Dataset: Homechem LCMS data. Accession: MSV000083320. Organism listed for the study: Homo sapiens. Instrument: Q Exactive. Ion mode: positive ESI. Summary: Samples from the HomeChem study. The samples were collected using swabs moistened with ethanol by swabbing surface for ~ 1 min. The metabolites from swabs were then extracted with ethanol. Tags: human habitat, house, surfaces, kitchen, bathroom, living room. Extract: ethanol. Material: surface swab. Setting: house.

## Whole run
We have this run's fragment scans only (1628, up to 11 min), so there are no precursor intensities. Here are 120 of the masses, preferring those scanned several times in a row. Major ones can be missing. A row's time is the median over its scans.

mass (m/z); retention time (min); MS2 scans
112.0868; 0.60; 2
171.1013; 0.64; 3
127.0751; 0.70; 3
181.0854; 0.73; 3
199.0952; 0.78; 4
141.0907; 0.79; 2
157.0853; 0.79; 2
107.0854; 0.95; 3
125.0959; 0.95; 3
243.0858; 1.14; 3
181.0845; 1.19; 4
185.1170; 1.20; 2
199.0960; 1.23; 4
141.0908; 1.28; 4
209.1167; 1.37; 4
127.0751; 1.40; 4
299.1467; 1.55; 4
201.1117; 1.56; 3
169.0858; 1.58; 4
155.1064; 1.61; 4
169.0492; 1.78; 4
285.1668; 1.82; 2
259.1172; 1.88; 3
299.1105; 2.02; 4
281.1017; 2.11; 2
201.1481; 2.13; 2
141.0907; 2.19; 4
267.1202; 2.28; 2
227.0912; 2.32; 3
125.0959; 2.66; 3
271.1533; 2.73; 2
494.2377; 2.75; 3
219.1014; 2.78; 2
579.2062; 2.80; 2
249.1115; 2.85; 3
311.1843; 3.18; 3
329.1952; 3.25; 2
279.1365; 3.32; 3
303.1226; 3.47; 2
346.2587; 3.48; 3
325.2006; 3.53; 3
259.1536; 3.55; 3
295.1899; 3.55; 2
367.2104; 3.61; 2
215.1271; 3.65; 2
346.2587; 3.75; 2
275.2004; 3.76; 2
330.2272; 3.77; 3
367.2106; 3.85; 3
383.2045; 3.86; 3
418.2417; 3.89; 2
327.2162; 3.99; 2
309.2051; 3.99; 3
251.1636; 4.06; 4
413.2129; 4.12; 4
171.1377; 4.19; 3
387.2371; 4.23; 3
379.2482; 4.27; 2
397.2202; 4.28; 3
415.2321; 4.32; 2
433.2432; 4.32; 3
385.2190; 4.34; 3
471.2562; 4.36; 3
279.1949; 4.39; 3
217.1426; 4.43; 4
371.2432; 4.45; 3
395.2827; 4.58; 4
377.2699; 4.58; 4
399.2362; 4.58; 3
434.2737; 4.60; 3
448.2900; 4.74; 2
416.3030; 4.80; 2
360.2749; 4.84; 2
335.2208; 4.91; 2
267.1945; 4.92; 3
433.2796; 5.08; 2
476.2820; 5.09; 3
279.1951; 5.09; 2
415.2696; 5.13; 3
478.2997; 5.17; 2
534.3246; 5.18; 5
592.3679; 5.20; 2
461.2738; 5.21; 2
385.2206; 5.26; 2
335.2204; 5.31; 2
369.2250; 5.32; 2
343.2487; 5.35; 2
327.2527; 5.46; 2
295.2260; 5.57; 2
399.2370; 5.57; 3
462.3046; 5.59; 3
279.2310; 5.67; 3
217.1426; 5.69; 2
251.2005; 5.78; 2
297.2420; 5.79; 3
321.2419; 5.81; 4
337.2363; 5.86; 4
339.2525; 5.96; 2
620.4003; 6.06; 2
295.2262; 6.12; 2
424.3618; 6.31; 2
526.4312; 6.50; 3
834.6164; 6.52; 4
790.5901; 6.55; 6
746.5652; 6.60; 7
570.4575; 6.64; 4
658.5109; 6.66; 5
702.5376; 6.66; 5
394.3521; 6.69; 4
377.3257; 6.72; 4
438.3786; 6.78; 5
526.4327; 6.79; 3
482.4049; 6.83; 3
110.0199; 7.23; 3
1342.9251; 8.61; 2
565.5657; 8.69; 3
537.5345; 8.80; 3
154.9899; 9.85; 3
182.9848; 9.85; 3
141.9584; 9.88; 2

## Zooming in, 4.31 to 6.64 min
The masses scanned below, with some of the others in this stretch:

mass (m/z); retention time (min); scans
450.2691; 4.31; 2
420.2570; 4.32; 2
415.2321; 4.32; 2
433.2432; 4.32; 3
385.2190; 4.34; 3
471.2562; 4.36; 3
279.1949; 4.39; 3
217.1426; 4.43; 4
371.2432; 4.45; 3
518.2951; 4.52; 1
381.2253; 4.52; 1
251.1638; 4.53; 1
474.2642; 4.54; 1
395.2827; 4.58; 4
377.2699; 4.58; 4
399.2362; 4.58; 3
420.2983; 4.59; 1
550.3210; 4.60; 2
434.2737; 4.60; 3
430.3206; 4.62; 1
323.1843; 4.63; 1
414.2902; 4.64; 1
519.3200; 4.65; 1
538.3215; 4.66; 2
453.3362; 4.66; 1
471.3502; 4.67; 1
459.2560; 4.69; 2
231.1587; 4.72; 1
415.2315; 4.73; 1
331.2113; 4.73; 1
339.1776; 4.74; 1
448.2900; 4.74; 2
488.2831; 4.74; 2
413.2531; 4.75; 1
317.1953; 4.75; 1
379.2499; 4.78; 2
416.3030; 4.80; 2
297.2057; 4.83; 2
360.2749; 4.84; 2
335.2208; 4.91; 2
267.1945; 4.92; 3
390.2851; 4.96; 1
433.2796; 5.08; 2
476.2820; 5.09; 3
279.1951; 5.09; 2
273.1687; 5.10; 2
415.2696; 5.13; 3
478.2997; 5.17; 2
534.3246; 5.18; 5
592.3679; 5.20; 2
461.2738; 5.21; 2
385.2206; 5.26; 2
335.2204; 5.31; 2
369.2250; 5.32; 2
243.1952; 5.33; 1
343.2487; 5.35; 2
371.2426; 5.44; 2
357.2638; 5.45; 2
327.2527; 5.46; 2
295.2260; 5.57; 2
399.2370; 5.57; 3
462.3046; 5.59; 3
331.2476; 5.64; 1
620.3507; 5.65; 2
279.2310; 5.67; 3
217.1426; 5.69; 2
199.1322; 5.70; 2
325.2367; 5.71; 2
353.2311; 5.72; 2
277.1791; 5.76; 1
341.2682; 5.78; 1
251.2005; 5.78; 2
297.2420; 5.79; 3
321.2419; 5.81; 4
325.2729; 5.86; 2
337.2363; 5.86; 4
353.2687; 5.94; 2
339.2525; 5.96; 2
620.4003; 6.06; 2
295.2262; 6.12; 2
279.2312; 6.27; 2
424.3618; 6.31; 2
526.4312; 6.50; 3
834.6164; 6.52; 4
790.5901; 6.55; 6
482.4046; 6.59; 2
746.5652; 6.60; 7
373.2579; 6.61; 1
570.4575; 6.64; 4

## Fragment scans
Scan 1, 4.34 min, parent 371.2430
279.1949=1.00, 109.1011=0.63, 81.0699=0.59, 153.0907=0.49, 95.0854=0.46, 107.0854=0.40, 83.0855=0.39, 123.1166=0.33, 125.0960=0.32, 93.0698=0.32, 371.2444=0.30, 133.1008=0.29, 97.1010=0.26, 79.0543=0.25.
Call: Level 3: related to the [M+H]+ ion of a known compound, O=C(O)CCCCCCCCCCC(=O)CCCCC(=O)O, with +C3H4O (+56.0262 Da). (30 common, 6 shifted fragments) Likely C20H34O6, observed as [M+H]+. The link is tentative.
Assigned peaks:
- 79.0543 C6H7+
- 81.0699 C6H9+
- 83.0855 C6H11+
- 93.0698 C7H9+
- 95.0854 C7H11+
- 97.1010 C7H13+
- 107.0854 C8H11+
- 109.1011 C8H13+
- 123.1166 C9H15+
- 133.1008 C10H13+
- 153.0907 C9H13O2+
- 279.1949 C17H27O3+ (loss of C3H8O3)
- 371.2444 C20H35O6+ (precursor)

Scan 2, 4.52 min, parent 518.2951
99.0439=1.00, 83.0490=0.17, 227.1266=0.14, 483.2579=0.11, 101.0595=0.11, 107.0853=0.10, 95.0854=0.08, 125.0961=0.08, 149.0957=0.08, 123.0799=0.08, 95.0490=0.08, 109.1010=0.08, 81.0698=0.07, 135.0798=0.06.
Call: Tentative composition C25H44NO10+. This ion alone may not settle the call. (p = 0.86).
Assigned peaks:
- 81.0698 C6H9+
- 83.0490 C5H7O+
- 95.0490 C6H7O+
- 95.0854 C7H11+
- 99.0439 C5H7O2+
- 101.0595 C5H9O2+
- 107.0853 C8H11+
- 109.1010 C8H13+
- 149.0957 C10H13O+
- 227.1266 C12H19O4+
- 483.2579 C25H39O9+ (loss of H2O + NH3)

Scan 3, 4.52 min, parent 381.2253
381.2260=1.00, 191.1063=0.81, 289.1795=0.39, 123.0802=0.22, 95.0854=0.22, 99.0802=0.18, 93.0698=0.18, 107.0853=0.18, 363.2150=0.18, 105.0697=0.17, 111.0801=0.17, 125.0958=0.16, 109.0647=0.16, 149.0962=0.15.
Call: Tentative composition C21H33O6+. This scan alone may not settle the call. (p = 0.86).
Assigned peaks:
- 93.0698 C7H9+
- 95.0854 C7H11+
- 99.0802 C6H11O+
- 105.0697 C8H9+
- 107.0853 C8H11+
- 109.0647 C7H9O+
- 111.0801 C7H11O+
- 149.0962 C10H13O+
- 191.1063 C12H15O2+ (loss of C9H18O4)
- 289.1795 C18H25O3+ (loss of C3H8O3)
- 363.2150 C21H31O5+ (loss of H2O)
- 381.2260 C21H33O6+ (precursor)

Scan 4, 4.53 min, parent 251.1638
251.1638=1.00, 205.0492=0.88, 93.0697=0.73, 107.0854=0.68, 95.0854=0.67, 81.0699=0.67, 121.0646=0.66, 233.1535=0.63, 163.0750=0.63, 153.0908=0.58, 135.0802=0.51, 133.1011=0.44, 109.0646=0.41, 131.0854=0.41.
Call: Composition C15H23O3+; not identified further. (p = 1.00).
Assigned peaks:
- 81.0699 C6H9+ (loss of C9H14O3)
- 93.0697 C7H9+ (loss of C8H14O3)
- 95.0854 C7H11+ (loss of C8H12O3)
- 107.0854 C8H11+ (loss of C7H12O3)
- 109.0646 C7H9O+ (loss of C8H14O2)
- 121.0646 C8H9O+ (loss of C7H14O2)
- 131.0854 C10H11+ (loss of C5H12O3)
- 133.1011 C10H13+ (loss of C5H10O3)
- 153.0908 C9H13O2+ (loss of C6H10O)
- 163.0750 C10H11O2+ (loss of C5H12O)
- 233.1535 C15H21O2+ (loss of H2O)
- 251.1638 C15H23O3+ (precursor)

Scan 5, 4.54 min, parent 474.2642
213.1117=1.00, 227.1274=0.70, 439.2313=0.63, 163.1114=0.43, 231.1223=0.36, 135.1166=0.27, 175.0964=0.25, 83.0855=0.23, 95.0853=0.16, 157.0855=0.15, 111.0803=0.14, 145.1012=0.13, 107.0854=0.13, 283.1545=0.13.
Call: Fragments with one fitting formula: 163.1114 C11H15O+, 157.0855 C8H13O3+, 145.1012 C11H13+, 135.1166 C10H15+, 111.0803 C7H11O+, 107.0854 C8H11+, 95.0853 C7H11+, 83.0855 C6H11+.

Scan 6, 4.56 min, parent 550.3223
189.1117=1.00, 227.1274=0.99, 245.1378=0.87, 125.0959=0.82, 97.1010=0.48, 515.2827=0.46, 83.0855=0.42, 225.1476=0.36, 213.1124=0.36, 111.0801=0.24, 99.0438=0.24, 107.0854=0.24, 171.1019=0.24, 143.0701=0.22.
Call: Likely formula C26H44O11 ([M+NH4]+, ion C26H48NO11+). This scan alone may not settle the call. (p = 0.90).
Assigned peaks:
- 83.0855 C6H11+
- 97.1010 C7H13+
- 99.0438 C5H7O2+
- 107.0854 C8H11+
- 111.0801 C7H11O+
- 143.0701 C7H11O3+
- 171.1019 C9H15O3+
- 189.1117 C9H17O4+
- 213.1124 C11H17O4+
- 225.1476 C13H21O3+
- 227.1274 C12H19O4+
- 245.1378 C12H21O5+
- 515.2827 C26H43O10+ (loss of H2O + NH3)

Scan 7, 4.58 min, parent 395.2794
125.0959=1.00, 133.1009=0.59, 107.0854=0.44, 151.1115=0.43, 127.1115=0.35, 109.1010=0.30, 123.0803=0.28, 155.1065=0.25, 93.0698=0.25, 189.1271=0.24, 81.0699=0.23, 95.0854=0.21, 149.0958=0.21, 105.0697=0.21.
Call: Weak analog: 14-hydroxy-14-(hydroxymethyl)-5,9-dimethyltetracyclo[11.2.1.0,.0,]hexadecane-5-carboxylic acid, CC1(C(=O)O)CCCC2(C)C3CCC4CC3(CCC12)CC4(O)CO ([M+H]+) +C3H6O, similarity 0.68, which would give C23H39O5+. Ranked ion formulas (unconfirmed): C23H39O5+ 0.87; C24H35N4O+ 0.12. If C23H39O5+: peaks explained: 189.1271 C13H17O+, 155.1065 C9H15O2+, 151.1115 C10H15O+, 149.0958 C10H13O+, 133.1009 C10H13+, 127.1115 C8H15O+, 109.1010 C8H13+, 107.0854 C8H11+, 105.0697 C8H9+, 95.0854 C7H11+, 93.0698 C7H9+, 81.0699 C6H9+.

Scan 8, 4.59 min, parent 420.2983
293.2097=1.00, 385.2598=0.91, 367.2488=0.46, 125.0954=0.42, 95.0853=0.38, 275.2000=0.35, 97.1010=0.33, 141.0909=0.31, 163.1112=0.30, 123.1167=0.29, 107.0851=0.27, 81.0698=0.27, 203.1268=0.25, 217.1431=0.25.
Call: Fragments with one fitting formula: 163.1112 C11H15O+, 141.0909 C8H13O2+, 123.1167 C9H15+, 107.0851 C8H11+, 97.1010 C7H13+, 95.0853 C7H11+, 81.0698 C6H9+.

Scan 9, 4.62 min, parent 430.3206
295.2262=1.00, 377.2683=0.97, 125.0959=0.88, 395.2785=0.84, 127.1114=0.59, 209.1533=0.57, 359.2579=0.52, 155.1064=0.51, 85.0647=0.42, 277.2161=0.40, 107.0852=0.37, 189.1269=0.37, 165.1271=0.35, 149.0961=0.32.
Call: Fragments with one fitting formula: 165.1271 C11H17O+, 155.1064 C9H15O2+, 149.0961 C10H13O+, 127.1114 C8H15O+, 107.0852 C8H11+, 85.0647 C5H9O+.

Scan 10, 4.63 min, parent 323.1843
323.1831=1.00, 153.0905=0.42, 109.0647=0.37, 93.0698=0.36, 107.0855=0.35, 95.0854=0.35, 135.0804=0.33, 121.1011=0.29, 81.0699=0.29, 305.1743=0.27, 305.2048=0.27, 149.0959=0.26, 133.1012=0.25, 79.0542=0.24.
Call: Composition C18H27O5+; not identified further. This scan alone may not settle the call. (p = 0.95).
Assigned peaks:
- 79.0542 C6H7+
- 81.0699 C6H9+
- 93.0698 C7H9+
- 95.0854 C7H11+
- 107.0855 C8H11+
- 109.0647 C7H9O+
- 133.1012 C10H13+ (loss of C8H14O5)
- 149.0959 C10H13O+ (loss of C8H14O4)
- 153.0905 C9H13O2+ (loss of C9H14O3)
- 305.1743 C18H25O4+ (loss of H2O)
- 323.1831 C18H27O5+ (precursor)

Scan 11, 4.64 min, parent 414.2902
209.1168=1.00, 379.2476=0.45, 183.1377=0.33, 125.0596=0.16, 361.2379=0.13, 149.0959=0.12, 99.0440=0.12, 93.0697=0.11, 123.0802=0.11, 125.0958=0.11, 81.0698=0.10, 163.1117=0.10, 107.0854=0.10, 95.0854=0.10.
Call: Fragments with one fitting formula: 163.1117 C11H15O+, 149.0959 C10H13O+, 125.0596 C7H9O2+, 107.0854 C8H11+, 99.0440 C5H7O2+, 95.0854 C7H11+, 93.0697 C7H9+, 81.0698 C6H9+.

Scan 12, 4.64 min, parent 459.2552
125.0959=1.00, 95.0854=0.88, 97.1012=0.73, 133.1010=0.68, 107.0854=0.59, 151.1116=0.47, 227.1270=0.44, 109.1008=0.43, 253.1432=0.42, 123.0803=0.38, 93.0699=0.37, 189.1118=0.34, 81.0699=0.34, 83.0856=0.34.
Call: Ranked ion formulas (unconfirmed): C27H39O4S+ 0.71. If C27H39O4S+: peaks explained: 253.1432 C14H21O4+, 227.1270 C12H19O4+, 189.1118 C9H17O4+, 151.1116 C10H15O+, 133.1010 C10H13+, 109.1008 C8H13+, 107.0854 C8H11+, 97.1012 C7H13+, 95.0854 C7H11+, 93.0699 C7H9+, 83.0856 C6H11+, 81.0699 C6H9+.

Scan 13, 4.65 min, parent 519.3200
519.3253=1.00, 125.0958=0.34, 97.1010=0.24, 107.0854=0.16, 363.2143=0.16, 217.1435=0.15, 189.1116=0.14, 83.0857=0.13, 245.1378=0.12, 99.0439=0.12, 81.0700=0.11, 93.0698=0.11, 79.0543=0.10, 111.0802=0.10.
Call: Ranked ion formulas (unconfirmed): C24H47N4O6S+ 0.49. Fragments with one fitting formula: 111.0802 C7H11O+, 107.0854 C8H11+, 99.0439 C5H7O2+, 97.1010 C7H13+, 93.0698 C7H9+, 83.0857 C6H11+, 81.0700 C6H9+, 79.0543 C6H7+.

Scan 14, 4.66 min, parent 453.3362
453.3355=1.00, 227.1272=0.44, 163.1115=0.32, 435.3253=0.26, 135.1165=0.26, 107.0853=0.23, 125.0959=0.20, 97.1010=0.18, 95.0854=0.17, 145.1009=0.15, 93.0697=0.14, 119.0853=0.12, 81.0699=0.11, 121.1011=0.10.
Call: Tentative composition C30H45O3+. (p = 0.81).
Assigned peaks:
- 81.0699 C6H9+
- 93.0697 C7H9+
- 95.0854 C7H11+
- 97.1010 C7H13+
- 107.0853 C8H11+
- 119.0853 C9H11+
- 135.1165 C10H15+
- 145.1009 C11H13+
- 163.1115 C11H15O+
- 435.3253 C30H43O2+ (loss of H2O)
- 453.3355 C30H45O3+ (precursor)

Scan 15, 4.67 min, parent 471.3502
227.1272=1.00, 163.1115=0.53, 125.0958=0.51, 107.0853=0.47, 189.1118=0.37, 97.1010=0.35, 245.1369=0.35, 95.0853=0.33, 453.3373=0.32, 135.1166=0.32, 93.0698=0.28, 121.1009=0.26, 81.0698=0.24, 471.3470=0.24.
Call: Ranked ion formulas (unconfirmed): C27H51O4S+ 0.33. Fragments with one fitting formula: 163.1115 C11H15O+, 135.1166 C10H15+, 107.0853 C8H11+, 97.1010 C7H13+, 95.0853 C7H11+, 93.0698 C7H9+, 81.0698 C6H9+.

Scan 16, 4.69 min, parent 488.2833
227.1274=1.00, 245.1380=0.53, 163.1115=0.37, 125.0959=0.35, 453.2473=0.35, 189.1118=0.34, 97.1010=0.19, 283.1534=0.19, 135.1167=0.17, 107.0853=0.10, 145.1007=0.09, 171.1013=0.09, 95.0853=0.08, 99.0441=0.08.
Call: Ranked ion formulas (unconfirmed): C24H42NO9+ 0.28. Mass differences fit H2O + NH3 to 453.2473. Fragments with one fitting formula: 171.1013 C9H15O3+, 163.1115 C11H15O+, 145.1007 C11H13+, 135.1167 C10H15+, 107.0853 C8H11+, 99.0441 C5H7O2+, 97.1010 C7H13+, 95.0853 C7H11+.

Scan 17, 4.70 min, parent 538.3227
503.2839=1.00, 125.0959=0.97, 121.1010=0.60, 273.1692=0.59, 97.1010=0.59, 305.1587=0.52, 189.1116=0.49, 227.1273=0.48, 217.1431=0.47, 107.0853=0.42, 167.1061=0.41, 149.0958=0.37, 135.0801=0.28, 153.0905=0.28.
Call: Likely formula C25H44O11 ([M+NH4]+, ion C25H48NO11+). (p = 0.82).
Assigned peaks:
- 97.1010 C7H13+
- 107.0853 C8H11+
- 149.0958 C10H13O+
- 153.0905 C9H13O2+
- 167.1061 C10H15O2+
- 189.1116 C9H17O4+
- 217.1431 C11H21O4+
- 227.1273 C12H19O4+
- 273.1692 C14H25O5+
- 305.1587 C14H25O7+
- 503.2839 C25H43O10+ (loss of H2O + NH3)

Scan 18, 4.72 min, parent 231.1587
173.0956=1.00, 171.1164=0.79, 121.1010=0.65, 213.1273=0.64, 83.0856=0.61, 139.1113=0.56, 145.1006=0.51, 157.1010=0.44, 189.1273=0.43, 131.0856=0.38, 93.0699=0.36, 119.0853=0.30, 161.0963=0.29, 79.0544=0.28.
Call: Likely formula C12H22O4 ([M+H]+, ion C12H23O4+). (p = 0.93).
Assigned peaks:
- 79.0544 C6H7+
- 83.0856 C6H11+ (loss of C6H12O4)
- 93.0699 C7H9+
- 119.0853 C9H11+
- 131.0856 C10H11+
- 139.1113 C9H15O+ (loss of C3H8O3)
- 145.1006 C11H13+
- 161.0963 C11H13O+

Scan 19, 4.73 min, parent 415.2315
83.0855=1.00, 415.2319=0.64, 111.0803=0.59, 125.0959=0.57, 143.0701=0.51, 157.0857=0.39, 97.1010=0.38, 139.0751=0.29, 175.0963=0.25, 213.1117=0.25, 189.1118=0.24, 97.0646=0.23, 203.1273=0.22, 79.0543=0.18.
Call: Tentative composition C21H35O8+. (p = 0.58).
Assigned peaks:
- 79.0543 C6H7+
- 83.0855 C6H11+
- 97.0646 C6H9O+
- 97.1010 C7H13+
- 111.0803 C7H11O+
- 139.0751 C8H11O2+
- 143.0701 C7H11O3+
- 157.0857 C8H13O3+
- 175.0963 C8H15O4+
- 189.1118 C9H17O4+
- 203.1273 C10H19O4+
- 213.1117 C11H17O4+
- 415.2319 C21H35O8+ (precursor)

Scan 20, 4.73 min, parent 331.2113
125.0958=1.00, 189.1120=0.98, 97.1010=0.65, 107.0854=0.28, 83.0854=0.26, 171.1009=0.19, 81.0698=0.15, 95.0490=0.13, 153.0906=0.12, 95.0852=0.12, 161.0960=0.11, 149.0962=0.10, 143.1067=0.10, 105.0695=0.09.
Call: Likely formula C17H30O6 ([M+H]+, ion C17H31O6+). (p = 0.87).
Assigned peaks:
- 81.0698 C6H9+
- 83.0854 C6H11+
- 95.0490 C6H7O+
- 95.0852 C7H11+
- 97.1010 C7H13+
- 105.0695 C8H9+
- 107.0854 C8H11+
- 143.1067 C8H15O2+ (loss of C9H16O4)
- 149.0962 C10H13O+
- 153.0906 C9H13O2+ (loss of C8H18O4)
- 161.0960 C11H13O+
- 171.1009 C9H15O3+ (loss of C8H16O3)
- 189.1120 C9H17O4+ (loss of C8H14O2)

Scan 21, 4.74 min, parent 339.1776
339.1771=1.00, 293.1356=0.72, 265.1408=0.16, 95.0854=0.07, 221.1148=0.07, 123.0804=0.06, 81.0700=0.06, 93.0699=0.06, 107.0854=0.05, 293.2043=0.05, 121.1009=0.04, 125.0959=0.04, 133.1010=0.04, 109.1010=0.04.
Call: Tentative composition C16H28NaO6+. This ion alone may not settle the call. (p = 0.72).
Assigned peaks:
- 81.0700 C6H9+
- 93.0699 C7H9+
- 95.0854 C7H11+
- 107.0854 C8H11+
- 109.1010 C8H13+
- 133.1010 C10H13+
- 221.1148 C11H18NaO3+ (loss of C5H10O3)
- 265.1408 C13H22NaO4+ (loss of C3H6O2)
- 293.1356 C14H22NaO5+ (loss of C2H6O)
- 339.1771 C16H28NaO6+ (precursor)

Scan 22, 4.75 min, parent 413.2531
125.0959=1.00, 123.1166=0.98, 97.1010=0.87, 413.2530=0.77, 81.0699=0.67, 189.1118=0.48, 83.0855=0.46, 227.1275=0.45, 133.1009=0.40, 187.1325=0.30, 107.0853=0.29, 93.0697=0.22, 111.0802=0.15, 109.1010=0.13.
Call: Tentative composition C22H37O7+. (p = 0.64).
Assigned peaks:
- 81.0699 C6H9+
- 83.0855 C6H11+
- 93.0697 C7H9+
- 97.1010 C7H13+
- 107.0853 C8H11+
- 109.1010 C8H13+
- 111.0802 C7H11O+
- 123.1166 C9H15+
- 133.1009 C10H13+
- 187.1325 C10H19O3+
- 189.1118 C9H17O4+
- 227.1275 C12H19O4+ (loss of C10H18O3)
- 413.2530 C22H37O7+ (precursor)

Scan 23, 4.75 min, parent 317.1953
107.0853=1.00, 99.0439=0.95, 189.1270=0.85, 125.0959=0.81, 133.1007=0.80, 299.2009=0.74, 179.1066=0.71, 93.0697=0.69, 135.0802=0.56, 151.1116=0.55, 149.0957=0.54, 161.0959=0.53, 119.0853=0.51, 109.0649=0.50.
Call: Tentative composition C16H29O6+. (p = 0.75).
Assigned peaks:
- 93.0697 C7H9+
- 99.0439 C5H7O2+
- 107.0853 C8H11+
- 109.0649 C7H9O+
- 119.0853 C9H11+
- 133.1007 C10H13+
- 149.0957 C10H13O+
- 151.1116 C10H15O+ (loss of C6H14O5)
- 161.0959 C11H13O+
- 189.1270 C13H17O+

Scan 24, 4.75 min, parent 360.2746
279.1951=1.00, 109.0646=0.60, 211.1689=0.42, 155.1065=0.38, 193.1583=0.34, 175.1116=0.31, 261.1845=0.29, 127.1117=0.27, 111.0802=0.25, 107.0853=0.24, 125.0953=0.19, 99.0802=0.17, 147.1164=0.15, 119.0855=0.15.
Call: Tentative composition C19H38NO5+. The call may need more than this one scan. (p = 0.52).
Assigned peaks:
- 99.0802 C6H11O+
- 107.0853 C8H11+
- 109.0646 C7H9O+
- 111.0802 C7H11O+
- 119.0855 C9H11+
- 127.1117 C8H15O+
- 147.1164 C11H15+
- 155.1065 C9H15O2+
- 175.1116 C12H15O+
- 193.1583 C13H21O+
- 211.1689 C13H23O2+ (loss of C6H15NO3)
- 261.1845 C17H25O2+
- 279.1951 C17H27O3+

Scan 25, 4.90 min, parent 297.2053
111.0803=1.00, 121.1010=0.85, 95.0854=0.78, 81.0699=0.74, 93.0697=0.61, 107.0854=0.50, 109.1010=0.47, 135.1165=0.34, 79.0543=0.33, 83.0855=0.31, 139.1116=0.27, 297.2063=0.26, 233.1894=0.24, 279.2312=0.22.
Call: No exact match. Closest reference: Brassylic acid, O=C(O)CCCCCCCCCCCC(=O)O ([M+H-H2O]+ 227.1642), shifted by +70.0419 (+C4H6O). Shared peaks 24, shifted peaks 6. Ion formula C17H29O4+. The scaffold is a hypothesis.
Assigned peaks:
- 79.0543 C6H7+
- 81.0699 C6H9+
- 83.0855 C6H11+
- 93.0697 C7H9+
- 95.0854 C7H11+
- 107.0854 C8H11+ (loss of C9H18O4)
- 109.1010 C8H13+ (loss of C9H16O4)
- 111.0803 C7H11O+ (loss of C10H18O3)
- 135.1165 C10H15+ (loss of C7H14O4)
- 139.1116 C9H15O+ (loss of C8H14O3)
- 233.1894 C16H25O+ (loss of CH2O2 + H2O)
- 297.2063 C17H29O4+ (precursor)

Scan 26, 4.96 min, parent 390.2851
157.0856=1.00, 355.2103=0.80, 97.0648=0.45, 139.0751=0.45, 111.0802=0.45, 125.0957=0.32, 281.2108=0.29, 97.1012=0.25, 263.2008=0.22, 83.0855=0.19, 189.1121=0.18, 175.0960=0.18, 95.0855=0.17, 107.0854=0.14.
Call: Fragments with one fitting formula: 157.0856 C8H13O3+, 111.0802 C7H11O+, 107.0854 C8H11+, 97.1012 C7H13+, 97.0648 C6H9O+, 95.0855 C7H11+, 83.0855 C6H11+.

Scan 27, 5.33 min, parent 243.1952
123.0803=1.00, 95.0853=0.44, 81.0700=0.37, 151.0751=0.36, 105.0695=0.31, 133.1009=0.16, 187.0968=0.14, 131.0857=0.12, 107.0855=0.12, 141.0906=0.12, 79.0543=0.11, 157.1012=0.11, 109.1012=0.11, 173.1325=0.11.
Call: Likely formula C14H26O3 ([M+H]+, ion C14H27O3+). (p = 0.86).
Assigned peaks:
- 79.0543 C6H7+
- 81.0700 C6H9+ (loss of C8H18O3)
- 95.0853 C7H11+ (loss of C7H16O3)
- 105.0695 C8H9+
- 107.0855 C8H11+
- 109.1012 C8H13+ (loss of C6H14O3)
- 131.0857 C10H11+
- 133.1009 C10H13+
- 141.0906 C8H13O2+ (loss of C6H14O)
- 173.1325 C13H17+

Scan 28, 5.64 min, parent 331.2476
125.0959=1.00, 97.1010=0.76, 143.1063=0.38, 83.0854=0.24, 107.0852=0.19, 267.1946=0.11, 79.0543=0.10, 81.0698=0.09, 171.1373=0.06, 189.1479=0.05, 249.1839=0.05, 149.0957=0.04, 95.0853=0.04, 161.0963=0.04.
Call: Likely formula C18H34O5 ([M+H]+, ion C18H35O5+). (p = 0.99). Likely class: Fatty Acyls.
Assigned peaks:
- 79.0543 C6H7+
- 81.0698 C6H9+
- 83.0854 C6H11+
- 95.0853 C7H11+
- 97.1010 C7H13+
- 107.0852 C8H11+
- 143.1063 C8H15O2+ (loss of C10H20O3)
- 149.0957 C10H13O+
- 161.0963 C11H13O+
- 171.1373 C10H19O2+ (loss of C8H16O3)
- 189.1479 C10H21O3+ (loss of C8H14O2)
- 249.1839 C16H25O2+
- 267.1946 C16H27O3+
Ranked candidates for C18H34O5 [M+H]+:
- CCOC(=O)CCCCCCCOC(=O)CCCCCCCO (in silico) 0.09
- O=C(O)CCCCCCCCCOC(=O)CCCCCCCO (in silico) 0.03
- none of these 0.88

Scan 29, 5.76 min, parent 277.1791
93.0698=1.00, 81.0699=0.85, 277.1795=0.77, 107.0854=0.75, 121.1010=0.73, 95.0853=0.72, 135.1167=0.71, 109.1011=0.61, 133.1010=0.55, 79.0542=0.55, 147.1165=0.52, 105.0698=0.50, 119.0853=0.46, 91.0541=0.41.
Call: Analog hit: FA 18:4;O | [M+H-H2O]+ | delta +1.9793 | +O -CH2. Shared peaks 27, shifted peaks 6. That gives C17H25O3+. Treat the relationship as a lead only.
Assigned peaks:
- 79.0542 C6H7+ (loss of C11H18O3)
- 81.0699 C6H9+ (loss of C11H16O3)
- 91.0541 C7H7+ (loss of C10H18O3)
- 93.0698 C7H9+ (loss of C10H16O3)
- 95.0853 C7H11+ (loss of C10H14O3)
- 105.0698 C8H9+ (loss of C9H16O3)
- 107.0854 C8H11+ (loss of C9H14O3)
- 109.1011 C8H13+ (loss of C9H12O3)
- 119.0853 C9H11+ (loss of C8H14O3)
- 133.1010 C10H13+ (loss of C7H12O3)
- 135.1167 C10H15+ (loss of C7H10O3)
- 147.1165 C11H15+ (loss of C6H10O3)
- 277.1795 C17H25O3+ (precursor)

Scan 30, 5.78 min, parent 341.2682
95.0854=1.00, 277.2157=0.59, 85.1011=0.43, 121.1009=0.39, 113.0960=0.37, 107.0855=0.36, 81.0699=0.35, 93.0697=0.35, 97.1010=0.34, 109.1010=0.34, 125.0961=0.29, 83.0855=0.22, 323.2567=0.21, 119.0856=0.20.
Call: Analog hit: FA 18:2;O | [M+H]+ | delta +44.0262 | +C2H4O. (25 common, 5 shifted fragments) That gives C20H36O4 ([M+H]+). Treat the relationship as a lead only.
Assigned peaks:
- 81.0699 C6H9+
- 83.0855 C6H11+
- 85.1011 C6H13+
- 93.0697 C7H9+
- 95.0854 C7H11+
- 97.1010 C7H13+
- 107.0855 C8H11+
- 109.1010 C8H13+
- 113.0960 C7H13O+
- 119.0856 C9H11+
- 323.2567 C20H35O3+ (loss of H2O)

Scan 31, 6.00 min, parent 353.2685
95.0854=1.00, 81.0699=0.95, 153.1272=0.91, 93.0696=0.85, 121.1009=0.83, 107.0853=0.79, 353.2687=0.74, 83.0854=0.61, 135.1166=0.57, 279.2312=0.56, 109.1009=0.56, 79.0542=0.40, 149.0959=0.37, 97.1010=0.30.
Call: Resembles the [M+H]+ spectrum of FA 18:2;O (m/z 297.2424); the precursor differs by +C3H4O. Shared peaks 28, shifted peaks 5. So [M+H]+ of C21H36O4. Treat the relationship as a lead only.
Assigned peaks:
- 79.0542 C6H7+
- 81.0699 C6H9+
- 83.0854 C6H11+
- 93.0696 C7H9+
- 95.0854 C7H11+
- 97.1010 C7H13+
- 107.0853 C8H11+
- 109.1009 C8H13+
- 135.1166 C10H15+
- 149.0959 C10H13O+
- 153.1272 C10H17O+
- 279.2312 C18H31O2+ (loss of C3H6O2)
- 353.2687 C21H37O4+ (precursor)

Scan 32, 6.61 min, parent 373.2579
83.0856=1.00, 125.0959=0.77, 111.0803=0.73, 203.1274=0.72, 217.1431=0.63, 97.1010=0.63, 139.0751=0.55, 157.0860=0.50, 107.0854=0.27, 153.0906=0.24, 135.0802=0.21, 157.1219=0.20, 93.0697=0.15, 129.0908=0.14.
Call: Likely formula C20H36O6 ([M+H]+, ion C20H37O6+). (p = 0.82). Likely class: Fatty Acyls.
Assigned peaks:
- 83.0856 C6H11+
- 93.0697 C7H9+
- 97.1010 C7H13+
- 107.0854 C8H11+
- 111.0803 C7H11O+
- 129.0908 C7H13O2+
- 139.0751 C8H11O2+
- 153.0906 C9H13O2+
- 157.0860 C8H13O3+
- 157.1219 C9H17O2+
- 203.1274 C10H19O4+ (loss of C10H18O2)
- 217.1431 C11H21O4+ (loss of C9H16O2)

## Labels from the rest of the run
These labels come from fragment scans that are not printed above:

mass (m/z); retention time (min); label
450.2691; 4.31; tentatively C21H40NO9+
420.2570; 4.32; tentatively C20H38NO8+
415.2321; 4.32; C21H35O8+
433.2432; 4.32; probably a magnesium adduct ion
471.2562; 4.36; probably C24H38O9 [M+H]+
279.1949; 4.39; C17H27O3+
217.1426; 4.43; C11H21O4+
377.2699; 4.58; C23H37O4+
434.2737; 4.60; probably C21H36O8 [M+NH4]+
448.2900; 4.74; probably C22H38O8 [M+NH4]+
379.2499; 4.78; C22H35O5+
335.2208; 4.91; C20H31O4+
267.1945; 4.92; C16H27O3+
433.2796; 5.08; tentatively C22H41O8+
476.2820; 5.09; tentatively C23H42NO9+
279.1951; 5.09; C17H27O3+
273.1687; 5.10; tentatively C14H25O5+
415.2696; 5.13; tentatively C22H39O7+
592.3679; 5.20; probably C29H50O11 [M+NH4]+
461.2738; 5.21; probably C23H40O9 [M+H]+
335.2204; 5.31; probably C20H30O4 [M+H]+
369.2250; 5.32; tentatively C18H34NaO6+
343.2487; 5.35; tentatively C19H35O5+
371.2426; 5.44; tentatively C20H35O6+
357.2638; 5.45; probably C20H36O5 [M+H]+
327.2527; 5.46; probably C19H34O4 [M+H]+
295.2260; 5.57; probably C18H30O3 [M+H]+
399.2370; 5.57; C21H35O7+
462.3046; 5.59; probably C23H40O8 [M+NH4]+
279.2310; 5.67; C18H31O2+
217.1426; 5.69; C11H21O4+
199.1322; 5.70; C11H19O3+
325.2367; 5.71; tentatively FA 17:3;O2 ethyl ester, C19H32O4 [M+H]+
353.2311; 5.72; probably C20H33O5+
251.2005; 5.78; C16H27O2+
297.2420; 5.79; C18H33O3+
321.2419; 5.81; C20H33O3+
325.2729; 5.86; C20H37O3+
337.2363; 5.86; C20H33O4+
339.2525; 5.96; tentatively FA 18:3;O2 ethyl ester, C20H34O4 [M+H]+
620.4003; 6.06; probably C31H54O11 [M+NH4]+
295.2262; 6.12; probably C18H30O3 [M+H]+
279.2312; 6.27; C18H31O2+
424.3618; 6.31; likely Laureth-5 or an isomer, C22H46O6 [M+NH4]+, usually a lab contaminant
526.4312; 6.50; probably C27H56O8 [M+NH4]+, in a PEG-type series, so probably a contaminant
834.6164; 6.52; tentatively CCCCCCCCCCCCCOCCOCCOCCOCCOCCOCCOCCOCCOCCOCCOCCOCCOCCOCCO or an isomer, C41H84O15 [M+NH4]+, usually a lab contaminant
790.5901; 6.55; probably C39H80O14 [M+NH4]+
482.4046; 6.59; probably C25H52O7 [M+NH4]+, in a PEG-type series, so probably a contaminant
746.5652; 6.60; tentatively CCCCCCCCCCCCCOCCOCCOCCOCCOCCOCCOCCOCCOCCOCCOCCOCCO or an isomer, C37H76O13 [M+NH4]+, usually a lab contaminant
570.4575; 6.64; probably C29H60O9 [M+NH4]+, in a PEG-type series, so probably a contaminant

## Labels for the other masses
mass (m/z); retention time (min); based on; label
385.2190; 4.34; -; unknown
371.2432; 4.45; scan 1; probably C20H34O6 [M+H]+
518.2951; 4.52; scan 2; tentatively C25H44NO10+
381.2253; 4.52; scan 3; tentatively C21H33O6+
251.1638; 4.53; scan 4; C15H23O3+
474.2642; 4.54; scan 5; unknown
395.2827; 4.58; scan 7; unknown
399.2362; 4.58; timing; probably [M+H-H2O]+ of the molecule that gives 434.2737 (C21H36O8)
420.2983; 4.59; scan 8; unknown
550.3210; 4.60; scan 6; probably C26H44O11 [M+NH4]+
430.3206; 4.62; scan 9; unknown
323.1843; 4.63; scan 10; probably C18H27O5+
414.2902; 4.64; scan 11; unknown
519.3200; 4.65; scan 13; unknown
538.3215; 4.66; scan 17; probably C25H44O11 [M+NH4]+
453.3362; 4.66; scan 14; tentatively C30H45O3+
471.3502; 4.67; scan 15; unknown
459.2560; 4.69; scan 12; unknown
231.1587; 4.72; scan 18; probably C12H22O4 [M+H]+
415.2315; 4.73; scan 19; tentatively C21H35O8+
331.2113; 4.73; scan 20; probably C17H30O6 [M+H]+
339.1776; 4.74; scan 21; tentatively C16H28NaO6+
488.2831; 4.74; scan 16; unknown
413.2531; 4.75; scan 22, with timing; probably [M+H-H2O]+ of the molecule that gives 448.2900 (C22H38O8)
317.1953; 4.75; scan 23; tentatively C16H29O6+
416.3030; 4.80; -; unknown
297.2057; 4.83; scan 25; C17H29O4+
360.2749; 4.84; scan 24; tentatively C19H38NO5+
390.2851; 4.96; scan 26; unknown
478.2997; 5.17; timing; probably [M+NH4]+ of the molecule that gives 461.2738 (C23H40O9)
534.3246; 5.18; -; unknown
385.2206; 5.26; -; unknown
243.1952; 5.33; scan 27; probably C14H26O3 [M+H]+
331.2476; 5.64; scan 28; probably C18H34O5 [M+H]+
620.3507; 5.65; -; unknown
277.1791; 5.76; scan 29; C17H25O3+
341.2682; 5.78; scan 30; probably C20H36O4 [M+H]+
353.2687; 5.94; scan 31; probably C21H36O4 [M+H]+
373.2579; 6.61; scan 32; probably C20H36O6 [M+H]+

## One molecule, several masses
- At 4.60 min, 2 masses probably come from one molecule, C21H36O8: 434.2737 [M+NH4]+ and 399.2362 [M+H-H2O]+.
- At 4.74 min, 2 masses probably come from one molecule, C22H38O8: 448.2900 [M+NH4]+ and 413.2531 [M+H-H2O]+.
- At 5.21 min, 2 masses probably come from one molecule, C23H40O9: 461.2738 [M+H]+ and 478.2997 [M+NH4]+.